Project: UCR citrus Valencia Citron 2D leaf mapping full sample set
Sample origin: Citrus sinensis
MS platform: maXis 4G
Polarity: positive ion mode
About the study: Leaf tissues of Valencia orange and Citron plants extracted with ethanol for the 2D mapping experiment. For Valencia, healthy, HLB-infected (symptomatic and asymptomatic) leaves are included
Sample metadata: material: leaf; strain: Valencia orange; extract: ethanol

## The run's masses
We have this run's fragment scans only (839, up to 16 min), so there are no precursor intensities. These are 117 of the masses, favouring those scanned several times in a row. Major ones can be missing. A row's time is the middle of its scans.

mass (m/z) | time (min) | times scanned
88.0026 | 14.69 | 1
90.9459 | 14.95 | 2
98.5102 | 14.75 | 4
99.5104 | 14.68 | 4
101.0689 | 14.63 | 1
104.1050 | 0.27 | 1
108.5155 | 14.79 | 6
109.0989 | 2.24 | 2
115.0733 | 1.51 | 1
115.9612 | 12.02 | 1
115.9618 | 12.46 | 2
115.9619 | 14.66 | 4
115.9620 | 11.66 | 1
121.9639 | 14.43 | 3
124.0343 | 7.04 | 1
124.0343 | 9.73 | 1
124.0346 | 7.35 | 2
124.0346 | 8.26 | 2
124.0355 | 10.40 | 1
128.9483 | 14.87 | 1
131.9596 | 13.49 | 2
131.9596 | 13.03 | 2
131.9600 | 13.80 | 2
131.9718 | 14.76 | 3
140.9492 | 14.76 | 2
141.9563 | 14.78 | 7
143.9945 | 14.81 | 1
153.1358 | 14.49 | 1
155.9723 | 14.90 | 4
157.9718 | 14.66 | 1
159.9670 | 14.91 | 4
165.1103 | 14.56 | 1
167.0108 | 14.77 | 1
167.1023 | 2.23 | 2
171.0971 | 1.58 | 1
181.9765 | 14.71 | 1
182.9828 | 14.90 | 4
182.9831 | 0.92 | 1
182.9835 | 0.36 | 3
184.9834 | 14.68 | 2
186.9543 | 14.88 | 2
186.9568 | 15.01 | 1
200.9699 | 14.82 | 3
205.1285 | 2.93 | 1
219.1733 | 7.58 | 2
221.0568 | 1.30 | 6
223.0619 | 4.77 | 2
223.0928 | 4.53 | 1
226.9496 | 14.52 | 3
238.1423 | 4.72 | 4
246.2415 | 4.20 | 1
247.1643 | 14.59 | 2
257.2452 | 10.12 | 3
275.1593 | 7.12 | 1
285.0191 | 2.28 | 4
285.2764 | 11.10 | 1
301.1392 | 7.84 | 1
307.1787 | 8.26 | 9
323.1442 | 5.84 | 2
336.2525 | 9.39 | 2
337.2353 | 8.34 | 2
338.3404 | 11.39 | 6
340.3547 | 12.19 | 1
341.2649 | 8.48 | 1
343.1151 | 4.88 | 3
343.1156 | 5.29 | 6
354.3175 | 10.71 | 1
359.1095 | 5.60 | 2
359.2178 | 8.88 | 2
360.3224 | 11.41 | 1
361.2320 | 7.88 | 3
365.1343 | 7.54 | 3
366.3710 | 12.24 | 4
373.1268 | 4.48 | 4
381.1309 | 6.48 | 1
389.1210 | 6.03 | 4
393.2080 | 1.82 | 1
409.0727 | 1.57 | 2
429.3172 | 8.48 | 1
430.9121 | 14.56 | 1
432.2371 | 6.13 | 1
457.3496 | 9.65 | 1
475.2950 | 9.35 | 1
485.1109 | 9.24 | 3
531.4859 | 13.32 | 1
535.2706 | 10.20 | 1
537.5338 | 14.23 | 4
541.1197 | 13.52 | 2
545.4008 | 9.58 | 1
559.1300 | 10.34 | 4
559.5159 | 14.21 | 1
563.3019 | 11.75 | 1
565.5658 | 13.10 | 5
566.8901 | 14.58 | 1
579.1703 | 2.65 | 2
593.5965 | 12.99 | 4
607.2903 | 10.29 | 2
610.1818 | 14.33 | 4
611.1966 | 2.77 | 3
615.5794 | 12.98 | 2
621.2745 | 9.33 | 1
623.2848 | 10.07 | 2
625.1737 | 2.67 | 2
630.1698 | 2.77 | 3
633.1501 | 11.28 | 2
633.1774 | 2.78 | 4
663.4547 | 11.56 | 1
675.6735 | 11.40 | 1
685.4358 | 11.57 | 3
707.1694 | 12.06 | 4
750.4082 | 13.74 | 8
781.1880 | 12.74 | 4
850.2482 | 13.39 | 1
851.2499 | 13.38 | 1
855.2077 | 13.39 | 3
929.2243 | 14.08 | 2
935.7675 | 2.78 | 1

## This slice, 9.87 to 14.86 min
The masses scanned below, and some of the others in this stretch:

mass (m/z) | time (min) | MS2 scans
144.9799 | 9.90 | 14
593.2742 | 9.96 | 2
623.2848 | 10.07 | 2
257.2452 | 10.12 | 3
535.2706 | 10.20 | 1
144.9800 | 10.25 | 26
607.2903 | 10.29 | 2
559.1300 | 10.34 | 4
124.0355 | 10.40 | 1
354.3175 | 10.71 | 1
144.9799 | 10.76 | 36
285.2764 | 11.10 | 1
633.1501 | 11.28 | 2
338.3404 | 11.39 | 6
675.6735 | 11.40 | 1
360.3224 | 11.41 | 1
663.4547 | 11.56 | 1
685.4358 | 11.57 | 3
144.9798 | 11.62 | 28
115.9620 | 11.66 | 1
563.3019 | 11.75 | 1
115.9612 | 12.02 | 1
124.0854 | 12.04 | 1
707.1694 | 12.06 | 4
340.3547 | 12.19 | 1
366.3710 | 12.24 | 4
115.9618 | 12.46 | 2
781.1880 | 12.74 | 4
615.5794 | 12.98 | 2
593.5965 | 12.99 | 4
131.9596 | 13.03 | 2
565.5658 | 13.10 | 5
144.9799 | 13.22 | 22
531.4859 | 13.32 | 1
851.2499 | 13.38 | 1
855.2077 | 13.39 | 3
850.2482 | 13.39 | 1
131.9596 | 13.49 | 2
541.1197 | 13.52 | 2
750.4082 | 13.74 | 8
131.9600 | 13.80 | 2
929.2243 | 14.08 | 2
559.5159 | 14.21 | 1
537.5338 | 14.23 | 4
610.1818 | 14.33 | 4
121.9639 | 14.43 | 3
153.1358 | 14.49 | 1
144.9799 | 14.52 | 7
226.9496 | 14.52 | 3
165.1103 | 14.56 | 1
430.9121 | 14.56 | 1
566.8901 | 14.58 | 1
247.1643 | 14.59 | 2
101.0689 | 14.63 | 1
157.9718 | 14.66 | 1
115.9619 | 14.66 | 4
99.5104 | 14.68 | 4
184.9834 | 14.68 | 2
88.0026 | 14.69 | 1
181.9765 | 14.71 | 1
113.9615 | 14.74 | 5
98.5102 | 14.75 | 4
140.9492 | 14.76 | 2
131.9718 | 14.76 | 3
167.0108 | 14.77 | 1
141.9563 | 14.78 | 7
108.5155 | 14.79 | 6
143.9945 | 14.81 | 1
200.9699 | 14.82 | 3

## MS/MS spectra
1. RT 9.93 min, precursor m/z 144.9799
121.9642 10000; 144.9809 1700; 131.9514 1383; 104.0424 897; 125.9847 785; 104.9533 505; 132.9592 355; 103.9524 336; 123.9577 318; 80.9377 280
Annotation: Likely inorganic or metal-containing ion. A better scan would help confirm this. (p = 0.77)

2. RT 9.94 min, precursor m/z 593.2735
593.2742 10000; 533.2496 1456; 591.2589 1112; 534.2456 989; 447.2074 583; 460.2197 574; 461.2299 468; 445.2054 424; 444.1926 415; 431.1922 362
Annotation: Ion formula probably C35H37N4O5+. A better scan would help confirm this. (p = 0.76).
Assigned peaks: 431.1922 C26H27N2O4+; 447.2074 C30H27N2O2+; 460.2197 C27H30N3O4+; 533.2496 C33H33N4O3+ (C2H4O2 lost); 593.2742 precursor

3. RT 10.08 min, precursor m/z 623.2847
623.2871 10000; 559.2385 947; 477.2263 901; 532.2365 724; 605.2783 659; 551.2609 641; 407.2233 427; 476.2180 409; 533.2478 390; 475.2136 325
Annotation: Ion formula probably C36H39N4O6+. (p = 0.51).
Assigned peaks: 551.2609 C33H35N4O4+ (C3H4O2 lost); 605.2783 C36H37N4O5+ (H2O lost); 623.2871 precursor

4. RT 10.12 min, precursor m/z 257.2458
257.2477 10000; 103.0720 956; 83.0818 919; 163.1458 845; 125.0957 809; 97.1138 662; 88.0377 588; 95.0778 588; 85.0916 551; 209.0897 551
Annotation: Composition C16H33O2+; not identified further. A better scan would help confirm this.

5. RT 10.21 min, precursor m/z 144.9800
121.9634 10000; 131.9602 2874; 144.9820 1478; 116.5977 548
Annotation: Likely inorganic or metal-containing ion. A better scan would help confirm this. (p = 0.77)

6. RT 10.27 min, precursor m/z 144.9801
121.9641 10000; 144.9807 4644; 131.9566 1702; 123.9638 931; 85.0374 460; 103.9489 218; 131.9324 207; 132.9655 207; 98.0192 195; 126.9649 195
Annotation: Likely inorganic or metal-containing ion. (p = 0.80)

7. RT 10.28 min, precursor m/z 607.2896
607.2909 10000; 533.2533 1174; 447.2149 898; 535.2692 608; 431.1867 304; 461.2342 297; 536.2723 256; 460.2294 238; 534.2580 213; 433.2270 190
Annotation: Ion formula probably C36H39N4O5+. A better scan would help confirm this. (p = 0.75).
Candidates for C36H38N4O5 [M+H]+, with the chance of each: C=CC1=C(C)C2=NC1=CC1=NC(=CC3=NC(=Cc4[nH]c(c(=C(C)O)c4C)=C2)C(C)=C3CCC(=O)OC)C(CCC(=O)OC)=C1C: 13%; C=CC1=C(C)C2=NC1=Cc1[nH]c(c(=C(C)O)c1C)=CC1=NC(=CC3=NC(=C2)C(C)=C3CCC(=O)OC)C(CCC(=O)OC)=C1C: 12%; C=Cc1c(C)c2cc3[nH]c(c(C)c3C=C)c(=O)c3nc(cc4[nH]c(cc1[nH]2)c(C)c4CCC(=O)OC)C(CCC(=O)OC)=C3C: 7%; C=Cc1c(C)c2cc3nc(cc4[nH]c(cc5nc(cc1[nH]2)C1(C)OC51C=C)c(C)c4CCC(=O)OC)C(CCC(=O)OC)=C3C: 6%; C=CC1=C(C)C2=NC1=CC1=C(O)C(C)(C=C)C(=CC3=NC(=CC4=NC(=C2)C(C)=C4CCC(=O)OC)C(CCC(=O)OC)=C3C)N1: 4%; other: 58%
Assigned peaks: 433.2270 C30H29N2O+; 460.2294 C32H30NO2+; 461.2342 C30H29N4O+; 533.2533 C33H33N4O3+ (C3H6O2 lost); 535.2692 C33H35N4O3+ (C3H4O2 lost); 607.2909 precursor

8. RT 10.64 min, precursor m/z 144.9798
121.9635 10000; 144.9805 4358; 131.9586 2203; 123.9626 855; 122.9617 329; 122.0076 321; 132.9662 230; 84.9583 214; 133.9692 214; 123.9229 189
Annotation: Likely inorganic or metal-containing ion. (p = 0.80)

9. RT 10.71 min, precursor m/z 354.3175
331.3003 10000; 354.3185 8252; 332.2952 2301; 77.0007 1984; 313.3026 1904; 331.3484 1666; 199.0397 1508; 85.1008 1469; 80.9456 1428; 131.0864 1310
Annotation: Unassigned.

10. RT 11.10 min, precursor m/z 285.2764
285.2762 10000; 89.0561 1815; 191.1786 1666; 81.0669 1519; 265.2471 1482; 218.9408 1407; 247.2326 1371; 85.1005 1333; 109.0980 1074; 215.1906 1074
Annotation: Composition C18H37O2+; not identified further. A better scan would help confirm this. Much of the strong signal is not assigned to this ion.

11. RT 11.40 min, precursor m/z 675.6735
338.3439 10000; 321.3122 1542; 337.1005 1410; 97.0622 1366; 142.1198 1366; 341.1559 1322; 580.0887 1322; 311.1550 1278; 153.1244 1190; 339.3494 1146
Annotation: Ion formula probably C44H87N2O2+. This ion alone may not settle the call.

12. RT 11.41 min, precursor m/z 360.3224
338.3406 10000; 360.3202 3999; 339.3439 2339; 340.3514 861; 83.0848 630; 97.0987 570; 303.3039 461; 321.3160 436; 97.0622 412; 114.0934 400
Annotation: Composition C22H43NNaO+; not identified further. This ion alone may not settle the call. Much of the strong signal is not assigned to this ion.

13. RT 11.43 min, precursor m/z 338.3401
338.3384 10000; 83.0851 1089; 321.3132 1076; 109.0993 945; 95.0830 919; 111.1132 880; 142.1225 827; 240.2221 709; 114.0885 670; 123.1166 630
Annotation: Ion C22H44NO+, likely [M+H]+ of C22H43NO; structure open.

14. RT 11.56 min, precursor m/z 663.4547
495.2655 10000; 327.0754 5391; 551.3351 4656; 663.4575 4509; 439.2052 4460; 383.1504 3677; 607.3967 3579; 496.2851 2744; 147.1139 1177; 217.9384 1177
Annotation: [M+H]+ of C42H63O4P, probably Tris(2,4-di-tert-butylphenyl)phosphate, CC(C)(C)c1ccc(OP(=O)(Oc2ccc(C(C)(C)C)cc2C(C)(C)C)Oc2ccc(C(C)(C)C)cc2C(C)(C)C)c(C(C)(C)C)c1. (p = 0.77). Likely class: Organic phosphoric acids and derivatives. A better scan would help confirm this.
Candidates for C42H63O4P [M+H]+, with the chance of each: Tris(2,4-di-tert-butylphenyl)phosphate, CC(C)(C)c1ccc(OP(=O)(Oc2ccc(C(C)(C)C)cc2C(C)(C)C)Oc2ccc(C(C)(C)C)cc2C(C)(C)C)c(C(C)(C)C)c1: 77%; tris(3,5-ditert-butylphenyl) phosphate, CC(C)(C)c1cc(OP(=O)(Oc2cc(C(C)(C)C)cc(C(C)(C)C)c2)Oc2cc(C(C)(C)C)cc(C(C)(C)C)c2)cc(C(C)(C)C)c1: 3%; other: 20%
Assigned peaks: 327.0754 C18H16O4P+; 439.2052 C26H32O4P+; 495.2655 C30H40O4P+; 663.4575 precursor

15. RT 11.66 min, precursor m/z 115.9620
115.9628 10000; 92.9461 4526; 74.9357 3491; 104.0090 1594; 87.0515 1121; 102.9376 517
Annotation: Likely inorganic or metal-containing ion. A better scan would help confirm this. (p = 0.68)

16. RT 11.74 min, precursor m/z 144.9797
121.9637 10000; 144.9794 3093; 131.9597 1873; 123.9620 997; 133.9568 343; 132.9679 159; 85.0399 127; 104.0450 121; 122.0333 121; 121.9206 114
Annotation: Likely inorganic or metal-containing ion. A better scan would help confirm this. (p = 0.76)

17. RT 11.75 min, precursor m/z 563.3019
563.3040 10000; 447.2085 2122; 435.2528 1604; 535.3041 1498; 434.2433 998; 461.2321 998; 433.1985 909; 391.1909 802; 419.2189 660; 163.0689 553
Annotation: Precursor loses CO to 535.3041.

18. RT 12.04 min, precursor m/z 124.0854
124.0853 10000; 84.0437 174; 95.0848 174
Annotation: Ion formula probably C4H11N3Na+. A better scan would help confirm this.

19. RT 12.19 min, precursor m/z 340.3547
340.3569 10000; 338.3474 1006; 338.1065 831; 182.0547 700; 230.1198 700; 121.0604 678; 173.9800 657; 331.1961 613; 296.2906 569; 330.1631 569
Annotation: Ion formula probably C22H46NO+. A better scan would help confirm this.

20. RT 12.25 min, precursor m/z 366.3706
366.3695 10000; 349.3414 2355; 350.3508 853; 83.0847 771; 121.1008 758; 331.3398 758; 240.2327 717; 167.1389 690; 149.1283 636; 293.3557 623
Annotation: Composition C24H48NO+; not identified further. A better scan would help confirm this.

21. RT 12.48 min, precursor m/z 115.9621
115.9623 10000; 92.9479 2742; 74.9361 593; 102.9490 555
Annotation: Likely inorganic or metal-containing ion. A better scan would help confirm this. (p = 0.75)

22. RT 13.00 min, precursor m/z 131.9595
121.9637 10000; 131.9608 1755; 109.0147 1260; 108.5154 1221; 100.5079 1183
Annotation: Likely inorganic or metal-containing ion. A better scan would help confirm this. (p = 0.74)

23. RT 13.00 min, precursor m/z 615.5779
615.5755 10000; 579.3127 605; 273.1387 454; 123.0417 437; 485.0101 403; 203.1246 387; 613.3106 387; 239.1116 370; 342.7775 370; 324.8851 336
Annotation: Composition C38H76N2NaO2+; not identified further. This ion alone may not settle the call.

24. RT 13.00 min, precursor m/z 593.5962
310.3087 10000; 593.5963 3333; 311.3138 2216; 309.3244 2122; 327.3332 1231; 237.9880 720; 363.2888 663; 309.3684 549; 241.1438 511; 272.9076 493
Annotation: Ion formula probably C38H77N2O2+. A better scan would help confirm this. (p = 0.78).
Candidates for C38H76N2O2 [M+H]+, with the chance of each: CCCCCCCCCCCCCCCCCC(=O)NCCNC(=O)CCCCCCCCCCCCCCCCC: 32%; CC(C)CCCCCCCCCCCCCCC(=O)NCCNC(=O)CCCCCCCCCCCCCCC(C)C: 4%; other: 64%
Assigned peaks: 309.3244 C20H41N2+; 310.3087 C20H40NO+; 593.5963 precursor

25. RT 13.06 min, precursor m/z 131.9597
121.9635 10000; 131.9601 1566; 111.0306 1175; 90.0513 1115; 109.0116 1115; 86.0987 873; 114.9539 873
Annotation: Likely inorganic or metal-containing ion. A better scan would help confirm this. (p = 0.77)

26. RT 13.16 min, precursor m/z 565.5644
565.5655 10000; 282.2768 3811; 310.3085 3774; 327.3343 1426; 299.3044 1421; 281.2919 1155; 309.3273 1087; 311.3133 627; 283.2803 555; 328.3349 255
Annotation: Likely N-[2-(hexadecanoylamino)ethyl]octadecanamide, CCCCCCCCCCCCCCCCCC(=O)NCCNC(=O)CCCCCCCCCCCCCCC or a close isomer (C36H72N2O2, [M+H]+). (p = 0.73).
Assigned peaks: 281.2919 C18H37N2+; 282.2768 C18H36NO+; 299.3044 C18H39N2O+; 309.3273 C20H41N2+; 310.3085 C20H40NO+; 327.3343 C20H43N2O+; 565.5655 precursor

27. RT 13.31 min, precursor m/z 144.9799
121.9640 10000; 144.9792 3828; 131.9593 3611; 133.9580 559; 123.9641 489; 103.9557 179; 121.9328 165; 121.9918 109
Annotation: Likely inorganic or metal-containing ion. A better scan would help confirm this. (p = 0.50)

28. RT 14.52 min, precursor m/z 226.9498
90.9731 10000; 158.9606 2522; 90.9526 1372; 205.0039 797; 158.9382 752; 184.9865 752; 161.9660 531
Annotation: Likely salt cluster ion. A better scan would help confirm this. (p = 0.95)

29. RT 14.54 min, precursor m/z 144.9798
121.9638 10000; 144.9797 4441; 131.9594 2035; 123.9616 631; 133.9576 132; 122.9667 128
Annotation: Likely inorganic or metal-containing ion. A better scan would help confirm this. (p = 0.64)

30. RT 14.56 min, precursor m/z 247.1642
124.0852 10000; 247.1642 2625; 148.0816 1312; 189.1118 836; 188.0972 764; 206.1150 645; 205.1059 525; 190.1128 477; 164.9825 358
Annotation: Ion formula probably C12H19N6+. A better scan would help confirm this. (p = 0.85).
Assigned peaks: 124.0852 C6H10N3+; 189.1118 C10H13N4+ (C2H6N2 lost); 247.1642 precursor

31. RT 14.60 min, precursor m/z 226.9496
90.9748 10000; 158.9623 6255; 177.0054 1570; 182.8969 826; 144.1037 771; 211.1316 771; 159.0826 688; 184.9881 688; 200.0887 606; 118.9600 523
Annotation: Likely salt cluster ion. A better scan would help confirm this. (p = 0.92)

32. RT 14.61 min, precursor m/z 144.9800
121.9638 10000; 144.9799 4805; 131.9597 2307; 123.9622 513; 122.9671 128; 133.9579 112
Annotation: Likely inorganic or metal-containing ion. A better scan would help confirm this. (p = 0.60)

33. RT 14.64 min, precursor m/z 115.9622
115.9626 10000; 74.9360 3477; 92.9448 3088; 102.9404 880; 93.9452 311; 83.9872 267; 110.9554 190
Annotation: Likely inorganic or metal-containing ion. A better scan would help confirm this. (p = 0.73)

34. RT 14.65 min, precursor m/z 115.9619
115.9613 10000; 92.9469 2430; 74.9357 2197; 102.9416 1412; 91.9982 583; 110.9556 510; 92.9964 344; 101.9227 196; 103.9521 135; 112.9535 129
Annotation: Likely inorganic or metal-containing ion. A better scan would help confirm this. (p = 0.74)

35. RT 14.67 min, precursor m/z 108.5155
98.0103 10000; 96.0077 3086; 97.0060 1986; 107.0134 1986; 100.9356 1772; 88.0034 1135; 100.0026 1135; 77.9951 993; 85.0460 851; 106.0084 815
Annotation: No confident match or formula.

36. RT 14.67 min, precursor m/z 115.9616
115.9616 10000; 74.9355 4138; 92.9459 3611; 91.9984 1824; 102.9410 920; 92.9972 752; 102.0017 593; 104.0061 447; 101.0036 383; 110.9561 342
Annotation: Likely inorganic or metal-containing ion. A better scan would help confirm this. (p = 0.75)

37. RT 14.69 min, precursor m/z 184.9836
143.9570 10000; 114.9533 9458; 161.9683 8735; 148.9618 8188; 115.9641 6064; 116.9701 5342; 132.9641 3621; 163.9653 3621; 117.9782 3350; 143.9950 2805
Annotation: Likely inorganic or metal-containing ion. (p = 0.80)

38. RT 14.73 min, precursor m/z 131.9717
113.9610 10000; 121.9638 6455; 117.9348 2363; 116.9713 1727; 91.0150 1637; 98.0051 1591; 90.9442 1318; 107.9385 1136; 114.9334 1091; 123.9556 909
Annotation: Likely inorganic or metal-containing ion. (p = 0.80)

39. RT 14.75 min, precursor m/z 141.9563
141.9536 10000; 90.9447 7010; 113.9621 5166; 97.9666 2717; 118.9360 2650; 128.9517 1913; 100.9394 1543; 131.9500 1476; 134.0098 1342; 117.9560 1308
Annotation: Likely inorganic or metal-containing ion. (p = 0.80)

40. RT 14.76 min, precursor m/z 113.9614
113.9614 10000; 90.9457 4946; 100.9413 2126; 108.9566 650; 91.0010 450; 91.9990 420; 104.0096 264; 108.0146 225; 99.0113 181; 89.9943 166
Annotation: Likely inorganic or metal-containing ion. (p = 0.80)

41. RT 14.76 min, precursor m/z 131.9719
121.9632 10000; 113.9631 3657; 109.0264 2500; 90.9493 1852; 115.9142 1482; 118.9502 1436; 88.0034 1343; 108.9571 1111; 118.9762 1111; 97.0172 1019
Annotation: Likely inorganic or metal-containing ion. A better scan would help confirm this. (p = 0.78)

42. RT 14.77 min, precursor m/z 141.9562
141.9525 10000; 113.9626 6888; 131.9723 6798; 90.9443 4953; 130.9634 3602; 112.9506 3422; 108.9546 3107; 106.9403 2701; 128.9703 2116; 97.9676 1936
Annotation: Likely inorganic or metal-containing ion. (p = 0.80)

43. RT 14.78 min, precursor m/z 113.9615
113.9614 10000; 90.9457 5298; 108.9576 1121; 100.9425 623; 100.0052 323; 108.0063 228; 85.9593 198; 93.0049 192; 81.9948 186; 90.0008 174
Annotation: Likely inorganic or metal-containing ion. (p = 0.80)

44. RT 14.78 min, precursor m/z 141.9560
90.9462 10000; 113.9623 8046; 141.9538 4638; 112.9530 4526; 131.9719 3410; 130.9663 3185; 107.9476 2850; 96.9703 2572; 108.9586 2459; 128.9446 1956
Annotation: Likely inorganic or metal-containing ion. A better scan would help confirm this. (p = 0.78)

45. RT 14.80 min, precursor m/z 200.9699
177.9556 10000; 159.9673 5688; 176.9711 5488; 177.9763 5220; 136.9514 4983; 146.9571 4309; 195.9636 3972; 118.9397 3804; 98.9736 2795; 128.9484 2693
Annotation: Likely inorganic or metal-containing ion. (p = 0.80)

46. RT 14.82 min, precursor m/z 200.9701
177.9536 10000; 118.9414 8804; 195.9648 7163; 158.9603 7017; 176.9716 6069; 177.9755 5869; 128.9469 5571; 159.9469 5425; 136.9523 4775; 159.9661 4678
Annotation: Likely inorganic or metal-containing ion. (p = 0.80)

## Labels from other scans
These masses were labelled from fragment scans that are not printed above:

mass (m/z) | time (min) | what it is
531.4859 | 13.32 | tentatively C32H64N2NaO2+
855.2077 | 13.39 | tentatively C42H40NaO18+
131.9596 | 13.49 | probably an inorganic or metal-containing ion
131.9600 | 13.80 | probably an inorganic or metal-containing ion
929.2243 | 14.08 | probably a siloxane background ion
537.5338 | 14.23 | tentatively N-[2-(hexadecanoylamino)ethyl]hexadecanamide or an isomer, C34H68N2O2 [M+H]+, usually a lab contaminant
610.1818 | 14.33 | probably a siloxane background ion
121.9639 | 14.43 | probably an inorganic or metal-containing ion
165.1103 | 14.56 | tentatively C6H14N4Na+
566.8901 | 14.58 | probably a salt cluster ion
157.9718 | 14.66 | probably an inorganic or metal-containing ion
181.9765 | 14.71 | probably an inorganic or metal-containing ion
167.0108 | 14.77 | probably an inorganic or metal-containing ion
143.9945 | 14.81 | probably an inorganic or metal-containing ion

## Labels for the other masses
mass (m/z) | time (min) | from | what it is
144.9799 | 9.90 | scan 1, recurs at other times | probably an inorganic or metal-containing ion (perhaps background, or a peak's tail)
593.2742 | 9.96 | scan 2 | tentatively C35H37N4O5+
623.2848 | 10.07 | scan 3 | tentatively C36H39N4O6+
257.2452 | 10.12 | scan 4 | probably C16H33O2+
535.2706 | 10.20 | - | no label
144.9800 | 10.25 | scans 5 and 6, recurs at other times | probably an inorganic or metal-containing ion (perhaps background, or a peak's tail)
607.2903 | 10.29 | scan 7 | tentatively C36H39N4O5+
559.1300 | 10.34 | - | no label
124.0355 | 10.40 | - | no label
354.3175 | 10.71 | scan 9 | no label
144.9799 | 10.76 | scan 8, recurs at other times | probably an inorganic or metal-containing ion (perhaps background, or a peak's tail)
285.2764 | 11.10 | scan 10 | probably C18H37O2+ (the spectrum may be mixed)
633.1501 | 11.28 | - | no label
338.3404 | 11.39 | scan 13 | probably C22H43NO [M+H]+
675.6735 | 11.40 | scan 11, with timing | probably [2M+H]+ of the molecule that gives 338.3404 (C22H43NO)
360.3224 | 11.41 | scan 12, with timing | probably [M+Na]+ of the molecule that gives 338.3404 (C22H43NO)
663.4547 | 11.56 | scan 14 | likely Tris(2,4-di-tert-butylphenyl)phosphate, C42H63O4P [M+H]+, usually a lab contaminant
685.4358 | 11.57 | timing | probably [M+Na]+ of the molecule that gives 663.4547 (likely Tris(2,4-di-tert-butylphenyl)phosphate), usually a lab contaminant
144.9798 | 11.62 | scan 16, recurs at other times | probably an inorganic or metal-containing ion (perhaps background, or a peak's tail)
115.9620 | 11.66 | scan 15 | probably an inorganic or metal-containing ion
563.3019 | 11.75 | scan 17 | no label
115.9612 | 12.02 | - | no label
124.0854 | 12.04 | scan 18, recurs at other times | tentatively C4H11N3Na+ (perhaps background, or a peak's tail)
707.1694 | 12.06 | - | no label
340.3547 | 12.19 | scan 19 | tentatively C22H46NO+
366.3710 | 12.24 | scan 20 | probably C24H48NO+
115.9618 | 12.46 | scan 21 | probably an inorganic or metal-containing ion
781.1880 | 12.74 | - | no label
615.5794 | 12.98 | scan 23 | probably C38H76N2NaO2+
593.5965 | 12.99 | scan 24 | tentatively C38H77N2O2+
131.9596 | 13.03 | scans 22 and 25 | probably an inorganic or metal-containing ion
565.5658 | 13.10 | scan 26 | likely N-[2-(hexadecanoylamino)ethyl]octadecanamide or an isomer, C36H72N2O2 [M+H]+, usually a lab contaminant
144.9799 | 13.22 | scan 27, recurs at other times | probably an inorganic or metal-containing ion (perhaps background, or a peak's tail)
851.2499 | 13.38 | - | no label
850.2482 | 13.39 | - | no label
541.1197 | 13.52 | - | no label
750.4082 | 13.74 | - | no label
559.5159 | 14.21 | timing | probably [M+Na]+ of the molecule that gives 537.5338 (tentatively N-[2-(hexadecanoylamino)ethyl]hexadecanamide or an isomer), usually a lab contaminant
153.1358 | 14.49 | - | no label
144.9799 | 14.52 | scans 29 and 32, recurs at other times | probably an inorganic or metal-containing ion (perhaps background, or a peak's tail)
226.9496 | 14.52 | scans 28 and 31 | probably a salt cluster ion
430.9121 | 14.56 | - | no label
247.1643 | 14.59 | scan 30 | tentatively C12H19N6+
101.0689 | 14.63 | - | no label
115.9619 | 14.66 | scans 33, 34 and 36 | probably an inorganic or metal-containing ion
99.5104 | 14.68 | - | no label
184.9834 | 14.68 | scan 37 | probably an inorganic or metal-containing ion
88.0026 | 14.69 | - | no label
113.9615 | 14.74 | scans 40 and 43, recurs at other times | probably an inorganic or metal-containing ion (perhaps background, or a peak's tail)
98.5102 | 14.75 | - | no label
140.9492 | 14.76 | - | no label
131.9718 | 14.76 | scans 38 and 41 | probably an inorganic or metal-containing ion
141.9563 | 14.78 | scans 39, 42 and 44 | probably an inorganic or metal-containing ion
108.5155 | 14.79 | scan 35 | no label
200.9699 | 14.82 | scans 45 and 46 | probably an inorganic or metal-containing ion

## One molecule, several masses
- At 11.39 min, 3 masses probably come from one molecule, C22H43NO: 338.3404 [M+H]+, 360.3224 [M+Na]+ and 675.6735 [2M+H]+.
- At 11.56 min, 2 masses probably come from one molecule, likely Tris(2,4-di-tert-butylphenyl)phosphate (C42H63O4P), usually a lab contaminant: 663.4547 [M+H]+ and 685.4358 [M+Na]+.
- At 14.23 min, 2 masses probably come from one molecule, tentatively N-[2-(hexadecanoylamino)ethyl]hexadecanamide or an isomer (C34H68N2O2), usually a lab contaminant: 537.5338 [M+H]+ and 559.5159 [M+Na]+.